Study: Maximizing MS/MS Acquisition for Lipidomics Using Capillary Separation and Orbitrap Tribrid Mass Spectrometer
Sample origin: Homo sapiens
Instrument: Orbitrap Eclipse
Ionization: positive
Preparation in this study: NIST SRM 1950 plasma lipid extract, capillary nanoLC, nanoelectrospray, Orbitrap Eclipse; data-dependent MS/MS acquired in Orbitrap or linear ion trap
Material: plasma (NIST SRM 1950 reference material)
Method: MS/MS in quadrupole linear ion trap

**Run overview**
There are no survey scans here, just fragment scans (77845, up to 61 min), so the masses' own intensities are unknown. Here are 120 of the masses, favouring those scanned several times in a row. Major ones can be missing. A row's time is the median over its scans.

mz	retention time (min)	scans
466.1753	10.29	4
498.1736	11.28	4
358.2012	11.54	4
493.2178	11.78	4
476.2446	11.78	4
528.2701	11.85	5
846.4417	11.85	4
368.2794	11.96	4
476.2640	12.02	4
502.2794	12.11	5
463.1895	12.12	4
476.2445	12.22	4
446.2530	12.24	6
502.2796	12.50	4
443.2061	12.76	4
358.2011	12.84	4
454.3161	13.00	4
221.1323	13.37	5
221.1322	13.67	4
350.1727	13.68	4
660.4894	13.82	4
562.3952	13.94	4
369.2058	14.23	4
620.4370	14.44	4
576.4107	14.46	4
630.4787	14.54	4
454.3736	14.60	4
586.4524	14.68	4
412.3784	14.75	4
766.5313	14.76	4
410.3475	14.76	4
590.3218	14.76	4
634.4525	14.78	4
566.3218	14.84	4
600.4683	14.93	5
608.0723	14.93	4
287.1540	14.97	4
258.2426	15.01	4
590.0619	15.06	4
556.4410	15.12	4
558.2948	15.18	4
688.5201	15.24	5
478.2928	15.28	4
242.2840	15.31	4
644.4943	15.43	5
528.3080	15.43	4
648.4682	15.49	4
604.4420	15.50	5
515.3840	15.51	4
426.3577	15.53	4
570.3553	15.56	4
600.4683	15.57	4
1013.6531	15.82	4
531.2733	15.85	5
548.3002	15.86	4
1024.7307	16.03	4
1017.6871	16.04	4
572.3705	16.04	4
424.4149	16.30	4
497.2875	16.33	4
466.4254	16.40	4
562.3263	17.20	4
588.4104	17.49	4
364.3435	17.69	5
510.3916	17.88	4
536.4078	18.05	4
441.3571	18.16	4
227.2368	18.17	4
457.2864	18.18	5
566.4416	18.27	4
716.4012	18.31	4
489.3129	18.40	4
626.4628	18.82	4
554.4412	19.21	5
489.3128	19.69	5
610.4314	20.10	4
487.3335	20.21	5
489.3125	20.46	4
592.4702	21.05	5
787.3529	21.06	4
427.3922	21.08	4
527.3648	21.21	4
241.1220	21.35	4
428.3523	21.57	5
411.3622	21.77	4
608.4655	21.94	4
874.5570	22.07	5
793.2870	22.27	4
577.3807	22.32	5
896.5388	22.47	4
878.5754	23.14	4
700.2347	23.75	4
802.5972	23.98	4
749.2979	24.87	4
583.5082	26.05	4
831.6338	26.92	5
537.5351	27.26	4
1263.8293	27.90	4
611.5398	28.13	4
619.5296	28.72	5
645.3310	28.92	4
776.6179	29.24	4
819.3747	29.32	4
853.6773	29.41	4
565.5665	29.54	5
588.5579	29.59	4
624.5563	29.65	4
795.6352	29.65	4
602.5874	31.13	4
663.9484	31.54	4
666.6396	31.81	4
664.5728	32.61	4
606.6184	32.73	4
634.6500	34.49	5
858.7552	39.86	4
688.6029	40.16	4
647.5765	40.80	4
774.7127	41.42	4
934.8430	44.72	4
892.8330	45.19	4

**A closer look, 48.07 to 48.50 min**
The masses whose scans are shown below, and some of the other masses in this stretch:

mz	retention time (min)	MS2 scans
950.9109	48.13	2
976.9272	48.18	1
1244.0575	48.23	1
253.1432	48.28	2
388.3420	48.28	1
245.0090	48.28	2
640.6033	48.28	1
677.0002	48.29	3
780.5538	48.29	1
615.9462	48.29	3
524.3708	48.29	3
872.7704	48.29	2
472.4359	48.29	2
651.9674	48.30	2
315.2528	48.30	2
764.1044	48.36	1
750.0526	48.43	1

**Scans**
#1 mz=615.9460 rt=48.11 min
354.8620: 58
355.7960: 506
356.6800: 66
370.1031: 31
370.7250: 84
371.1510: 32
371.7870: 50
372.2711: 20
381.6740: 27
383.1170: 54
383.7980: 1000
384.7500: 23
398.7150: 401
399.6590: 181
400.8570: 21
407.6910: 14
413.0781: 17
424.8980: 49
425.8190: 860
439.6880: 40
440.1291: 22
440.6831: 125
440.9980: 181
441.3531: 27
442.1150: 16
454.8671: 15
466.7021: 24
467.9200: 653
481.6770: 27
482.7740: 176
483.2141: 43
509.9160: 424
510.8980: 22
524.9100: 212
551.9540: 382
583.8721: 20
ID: Reads as inorganic or metal-containing ion. (p = 0.65)

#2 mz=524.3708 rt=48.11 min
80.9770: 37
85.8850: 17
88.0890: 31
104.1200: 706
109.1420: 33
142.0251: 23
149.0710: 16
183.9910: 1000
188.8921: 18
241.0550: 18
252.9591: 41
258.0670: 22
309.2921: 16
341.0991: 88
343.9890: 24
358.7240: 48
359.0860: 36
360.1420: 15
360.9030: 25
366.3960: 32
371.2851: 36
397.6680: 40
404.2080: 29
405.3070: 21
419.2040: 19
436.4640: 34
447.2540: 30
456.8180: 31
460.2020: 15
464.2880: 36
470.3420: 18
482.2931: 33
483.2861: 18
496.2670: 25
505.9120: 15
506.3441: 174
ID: Best ion formula, uncertain: C26H55NO7P+.

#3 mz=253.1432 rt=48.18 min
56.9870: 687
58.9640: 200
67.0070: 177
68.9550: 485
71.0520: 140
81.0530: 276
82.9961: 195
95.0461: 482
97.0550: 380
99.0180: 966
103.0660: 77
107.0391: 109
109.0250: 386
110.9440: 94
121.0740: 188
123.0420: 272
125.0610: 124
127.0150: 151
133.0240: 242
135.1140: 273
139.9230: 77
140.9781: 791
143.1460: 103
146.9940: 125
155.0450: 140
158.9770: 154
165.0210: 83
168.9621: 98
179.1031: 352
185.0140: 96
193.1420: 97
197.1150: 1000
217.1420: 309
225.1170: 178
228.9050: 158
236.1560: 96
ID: No confident match or formula.

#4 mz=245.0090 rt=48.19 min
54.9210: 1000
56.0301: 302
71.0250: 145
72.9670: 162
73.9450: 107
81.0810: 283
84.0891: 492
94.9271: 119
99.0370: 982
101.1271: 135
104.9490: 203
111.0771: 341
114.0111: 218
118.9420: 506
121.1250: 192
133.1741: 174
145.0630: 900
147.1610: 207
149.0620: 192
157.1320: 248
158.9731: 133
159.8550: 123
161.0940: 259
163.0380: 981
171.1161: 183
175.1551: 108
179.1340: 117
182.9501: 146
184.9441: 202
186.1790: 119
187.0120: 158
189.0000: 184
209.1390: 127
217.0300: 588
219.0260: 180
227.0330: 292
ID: No confident match or formula.

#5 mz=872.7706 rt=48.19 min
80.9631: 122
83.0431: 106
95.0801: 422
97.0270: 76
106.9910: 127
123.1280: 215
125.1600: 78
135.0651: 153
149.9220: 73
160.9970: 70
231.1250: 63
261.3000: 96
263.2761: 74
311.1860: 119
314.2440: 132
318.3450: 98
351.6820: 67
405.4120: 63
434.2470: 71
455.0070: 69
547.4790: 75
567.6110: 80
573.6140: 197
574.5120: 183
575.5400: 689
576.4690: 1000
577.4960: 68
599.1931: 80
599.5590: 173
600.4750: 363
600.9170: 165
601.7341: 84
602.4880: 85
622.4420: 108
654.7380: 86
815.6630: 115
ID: Best ion formula, uncertain: C55H102NO6+. Much of the strong signal is not assigned to this ion.

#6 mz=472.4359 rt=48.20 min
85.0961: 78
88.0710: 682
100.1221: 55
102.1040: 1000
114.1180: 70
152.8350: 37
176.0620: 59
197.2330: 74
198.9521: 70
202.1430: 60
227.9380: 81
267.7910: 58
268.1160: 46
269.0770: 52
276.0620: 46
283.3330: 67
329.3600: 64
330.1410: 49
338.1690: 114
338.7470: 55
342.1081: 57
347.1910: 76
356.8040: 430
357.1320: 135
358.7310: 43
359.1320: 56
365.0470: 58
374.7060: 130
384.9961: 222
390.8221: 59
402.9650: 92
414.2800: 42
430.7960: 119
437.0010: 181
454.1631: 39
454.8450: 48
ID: Best ion formula, uncertain: C28H58NO4+. Much of the strong signal is not assigned to this ion.

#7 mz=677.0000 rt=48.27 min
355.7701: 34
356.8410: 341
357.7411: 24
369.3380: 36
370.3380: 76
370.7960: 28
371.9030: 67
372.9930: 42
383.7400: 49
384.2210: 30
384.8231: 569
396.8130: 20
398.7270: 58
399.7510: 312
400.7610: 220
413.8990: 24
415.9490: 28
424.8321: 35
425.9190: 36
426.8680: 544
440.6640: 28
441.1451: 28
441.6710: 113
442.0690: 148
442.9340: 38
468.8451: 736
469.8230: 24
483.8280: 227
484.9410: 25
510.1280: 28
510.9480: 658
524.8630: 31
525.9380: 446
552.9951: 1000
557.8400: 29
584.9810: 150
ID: Reads as inorganic or metal-containing ion. (p = 0.65)

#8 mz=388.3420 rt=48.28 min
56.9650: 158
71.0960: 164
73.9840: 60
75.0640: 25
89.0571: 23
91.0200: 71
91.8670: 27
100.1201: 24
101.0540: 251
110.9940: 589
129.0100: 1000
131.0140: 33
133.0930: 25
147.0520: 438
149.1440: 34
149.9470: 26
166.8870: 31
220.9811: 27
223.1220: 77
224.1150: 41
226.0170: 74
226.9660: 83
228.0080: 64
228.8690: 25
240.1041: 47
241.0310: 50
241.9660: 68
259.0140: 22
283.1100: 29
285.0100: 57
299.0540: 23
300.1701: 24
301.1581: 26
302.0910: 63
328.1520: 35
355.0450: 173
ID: Best ion formula, uncertain: C22H46NO4+. Much of the strong signal is not assigned to this ion.

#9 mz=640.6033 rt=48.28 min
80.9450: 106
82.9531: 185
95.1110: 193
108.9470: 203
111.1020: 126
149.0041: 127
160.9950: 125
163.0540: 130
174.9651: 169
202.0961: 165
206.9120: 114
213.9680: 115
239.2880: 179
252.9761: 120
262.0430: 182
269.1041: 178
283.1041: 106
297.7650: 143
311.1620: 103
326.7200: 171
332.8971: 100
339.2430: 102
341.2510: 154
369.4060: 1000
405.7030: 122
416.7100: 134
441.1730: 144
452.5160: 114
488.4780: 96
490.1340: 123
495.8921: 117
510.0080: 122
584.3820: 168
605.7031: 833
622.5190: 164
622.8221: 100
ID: Best ion formula, uncertain: C43H78NO2+. Much of the strong signal is not assigned to this ion.

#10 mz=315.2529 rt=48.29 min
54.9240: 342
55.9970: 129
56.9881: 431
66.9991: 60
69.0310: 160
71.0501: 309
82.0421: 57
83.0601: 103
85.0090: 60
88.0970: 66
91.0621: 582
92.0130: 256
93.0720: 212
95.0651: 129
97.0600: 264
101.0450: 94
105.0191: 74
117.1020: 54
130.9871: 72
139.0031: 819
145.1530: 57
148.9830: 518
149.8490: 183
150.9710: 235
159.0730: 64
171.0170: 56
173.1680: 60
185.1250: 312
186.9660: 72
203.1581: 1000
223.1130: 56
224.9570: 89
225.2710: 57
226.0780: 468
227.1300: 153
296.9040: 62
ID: Best ion formula, uncertain: C18H35O4+. Much of the strong signal is not assigned to this ion.

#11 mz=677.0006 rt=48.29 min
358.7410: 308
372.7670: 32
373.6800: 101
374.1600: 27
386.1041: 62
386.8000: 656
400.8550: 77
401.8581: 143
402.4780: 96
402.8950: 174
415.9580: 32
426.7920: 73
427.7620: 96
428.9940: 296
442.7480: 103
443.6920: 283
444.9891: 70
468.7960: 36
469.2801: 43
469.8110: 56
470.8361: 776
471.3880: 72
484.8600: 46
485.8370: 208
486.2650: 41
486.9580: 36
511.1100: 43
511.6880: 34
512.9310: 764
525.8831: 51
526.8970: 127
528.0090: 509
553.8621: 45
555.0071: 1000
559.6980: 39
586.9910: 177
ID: Reads as inorganic or metal-containing ion. (p = 0.65)

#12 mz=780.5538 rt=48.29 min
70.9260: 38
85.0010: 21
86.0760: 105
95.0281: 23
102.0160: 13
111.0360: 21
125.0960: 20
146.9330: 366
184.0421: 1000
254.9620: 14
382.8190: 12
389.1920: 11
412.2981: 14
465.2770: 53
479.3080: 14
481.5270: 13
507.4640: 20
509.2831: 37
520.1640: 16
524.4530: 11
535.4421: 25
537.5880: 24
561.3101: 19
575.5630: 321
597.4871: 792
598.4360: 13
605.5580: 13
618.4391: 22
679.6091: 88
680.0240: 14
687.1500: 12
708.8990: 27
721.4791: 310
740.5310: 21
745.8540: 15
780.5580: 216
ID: Best ion formula, uncertain: C44H79NO8P+.

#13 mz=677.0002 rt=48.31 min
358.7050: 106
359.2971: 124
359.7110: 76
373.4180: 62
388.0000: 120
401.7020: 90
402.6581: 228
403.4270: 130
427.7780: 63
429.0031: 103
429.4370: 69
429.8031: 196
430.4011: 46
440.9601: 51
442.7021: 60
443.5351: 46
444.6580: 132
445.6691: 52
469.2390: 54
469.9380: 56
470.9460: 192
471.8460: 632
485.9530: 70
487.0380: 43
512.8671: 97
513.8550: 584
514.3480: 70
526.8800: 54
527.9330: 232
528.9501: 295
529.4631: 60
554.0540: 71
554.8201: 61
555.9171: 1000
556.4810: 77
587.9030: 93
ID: Reads as inorganic or metal-containing ion. (p = 0.65)

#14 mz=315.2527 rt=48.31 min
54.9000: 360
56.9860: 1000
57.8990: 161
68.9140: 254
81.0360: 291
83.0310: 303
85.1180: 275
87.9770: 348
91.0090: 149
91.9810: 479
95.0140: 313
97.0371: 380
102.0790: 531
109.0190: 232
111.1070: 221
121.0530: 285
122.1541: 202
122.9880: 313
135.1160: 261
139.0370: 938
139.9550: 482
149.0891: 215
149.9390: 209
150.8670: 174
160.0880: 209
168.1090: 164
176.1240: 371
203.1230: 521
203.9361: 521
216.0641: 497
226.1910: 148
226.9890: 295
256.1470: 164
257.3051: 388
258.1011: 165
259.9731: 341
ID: Best ion formula, uncertain: C18H35O4+. A better scan would help confirm this. Much of the strong signal is not assigned to this ion.

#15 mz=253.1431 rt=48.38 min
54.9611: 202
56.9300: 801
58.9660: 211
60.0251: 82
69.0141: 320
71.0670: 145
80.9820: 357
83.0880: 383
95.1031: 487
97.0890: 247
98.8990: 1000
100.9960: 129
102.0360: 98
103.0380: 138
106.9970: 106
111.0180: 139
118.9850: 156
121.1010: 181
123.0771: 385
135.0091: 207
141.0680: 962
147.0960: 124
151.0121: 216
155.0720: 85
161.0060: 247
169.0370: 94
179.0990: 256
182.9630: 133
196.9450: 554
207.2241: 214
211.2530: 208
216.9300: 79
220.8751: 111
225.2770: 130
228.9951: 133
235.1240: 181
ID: Mass differences fit C5H8O4 to 121.1010.

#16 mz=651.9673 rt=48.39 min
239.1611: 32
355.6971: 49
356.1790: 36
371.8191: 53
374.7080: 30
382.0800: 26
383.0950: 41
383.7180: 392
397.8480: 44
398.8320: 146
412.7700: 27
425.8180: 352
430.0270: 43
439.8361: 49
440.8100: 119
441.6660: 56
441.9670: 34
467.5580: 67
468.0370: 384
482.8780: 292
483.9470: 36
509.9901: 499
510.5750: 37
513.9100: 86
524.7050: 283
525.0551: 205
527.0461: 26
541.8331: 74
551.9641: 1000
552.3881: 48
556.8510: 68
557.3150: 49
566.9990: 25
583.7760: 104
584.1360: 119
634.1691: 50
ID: Reads as inorganic or metal-containing ion. (p = 0.65)

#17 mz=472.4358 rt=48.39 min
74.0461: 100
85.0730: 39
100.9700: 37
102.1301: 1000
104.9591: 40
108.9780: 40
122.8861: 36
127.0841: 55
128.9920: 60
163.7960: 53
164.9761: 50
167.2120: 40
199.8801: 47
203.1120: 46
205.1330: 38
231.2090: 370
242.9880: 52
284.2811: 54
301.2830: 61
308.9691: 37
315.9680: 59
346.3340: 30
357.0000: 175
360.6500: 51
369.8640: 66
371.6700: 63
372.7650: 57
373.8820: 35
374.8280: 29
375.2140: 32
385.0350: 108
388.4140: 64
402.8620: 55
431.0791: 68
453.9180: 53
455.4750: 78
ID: Best ion formula, uncertain: C28H58NO4+. Much of the strong signal is not assigned to this ion.

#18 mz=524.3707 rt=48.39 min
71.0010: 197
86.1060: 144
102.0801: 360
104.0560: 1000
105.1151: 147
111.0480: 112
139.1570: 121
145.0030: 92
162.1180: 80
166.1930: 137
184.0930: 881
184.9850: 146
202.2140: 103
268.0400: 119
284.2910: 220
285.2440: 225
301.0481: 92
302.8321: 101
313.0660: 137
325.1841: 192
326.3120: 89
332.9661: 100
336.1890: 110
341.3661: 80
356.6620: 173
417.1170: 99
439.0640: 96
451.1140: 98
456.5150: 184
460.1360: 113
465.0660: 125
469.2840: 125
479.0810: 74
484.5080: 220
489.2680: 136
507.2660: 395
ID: Best ion formula, uncertain: C26H55NO7P+. A better scan would help confirm this. Much of the strong signal is not assigned to this ion.

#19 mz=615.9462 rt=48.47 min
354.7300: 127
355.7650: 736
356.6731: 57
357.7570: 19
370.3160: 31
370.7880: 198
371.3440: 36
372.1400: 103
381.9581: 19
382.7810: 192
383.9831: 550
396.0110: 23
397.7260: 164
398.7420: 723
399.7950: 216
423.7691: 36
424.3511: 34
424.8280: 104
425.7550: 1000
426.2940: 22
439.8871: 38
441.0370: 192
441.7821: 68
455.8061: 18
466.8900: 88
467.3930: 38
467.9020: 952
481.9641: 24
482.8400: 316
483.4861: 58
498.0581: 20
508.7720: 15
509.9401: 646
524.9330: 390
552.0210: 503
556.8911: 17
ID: Reads as inorganic or metal-containing ion. (p = 0.65)

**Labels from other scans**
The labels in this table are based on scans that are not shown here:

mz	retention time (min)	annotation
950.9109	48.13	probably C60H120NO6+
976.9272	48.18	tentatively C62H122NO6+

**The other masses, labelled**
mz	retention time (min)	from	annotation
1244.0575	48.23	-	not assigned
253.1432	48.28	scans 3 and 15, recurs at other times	not assigned (perhaps background, or a peak's tail)
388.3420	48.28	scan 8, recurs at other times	tentatively C22H46NO4+ (the spectrum may be mixed) (perhaps background, or a peak's tail)
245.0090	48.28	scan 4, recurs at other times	not assigned (perhaps background, or a peak's tail)
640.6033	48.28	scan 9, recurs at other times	tentatively C43H78NO2+ (the spectrum may be mixed) (perhaps background, or a peak's tail)
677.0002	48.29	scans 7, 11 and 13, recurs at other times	probably an inorganic or metal-containing ion (perhaps background, or a peak's tail)
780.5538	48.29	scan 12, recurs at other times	tentatively C44H79NO8P+ (perhaps background, or a peak's tail)
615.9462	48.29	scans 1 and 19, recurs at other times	probably an inorganic or metal-containing ion (perhaps background, or a peak's tail)
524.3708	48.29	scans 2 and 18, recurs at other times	tentatively C26H55NO7P+ (perhaps background, or a peak's tail)
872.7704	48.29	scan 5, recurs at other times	tentatively C55H102NO6+ (the spectrum may be mixed) (perhaps background, or a peak's tail)
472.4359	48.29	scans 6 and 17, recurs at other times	tentatively C28H58NO4+ (the spectrum may be mixed) (perhaps background, or a peak's tail)
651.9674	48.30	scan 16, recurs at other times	probably an inorganic or metal-containing ion (perhaps background, or a peak's tail)
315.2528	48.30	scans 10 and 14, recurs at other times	tentatively C18H35O4+ (the spectrum may be mixed) (perhaps background, or a peak's tail)
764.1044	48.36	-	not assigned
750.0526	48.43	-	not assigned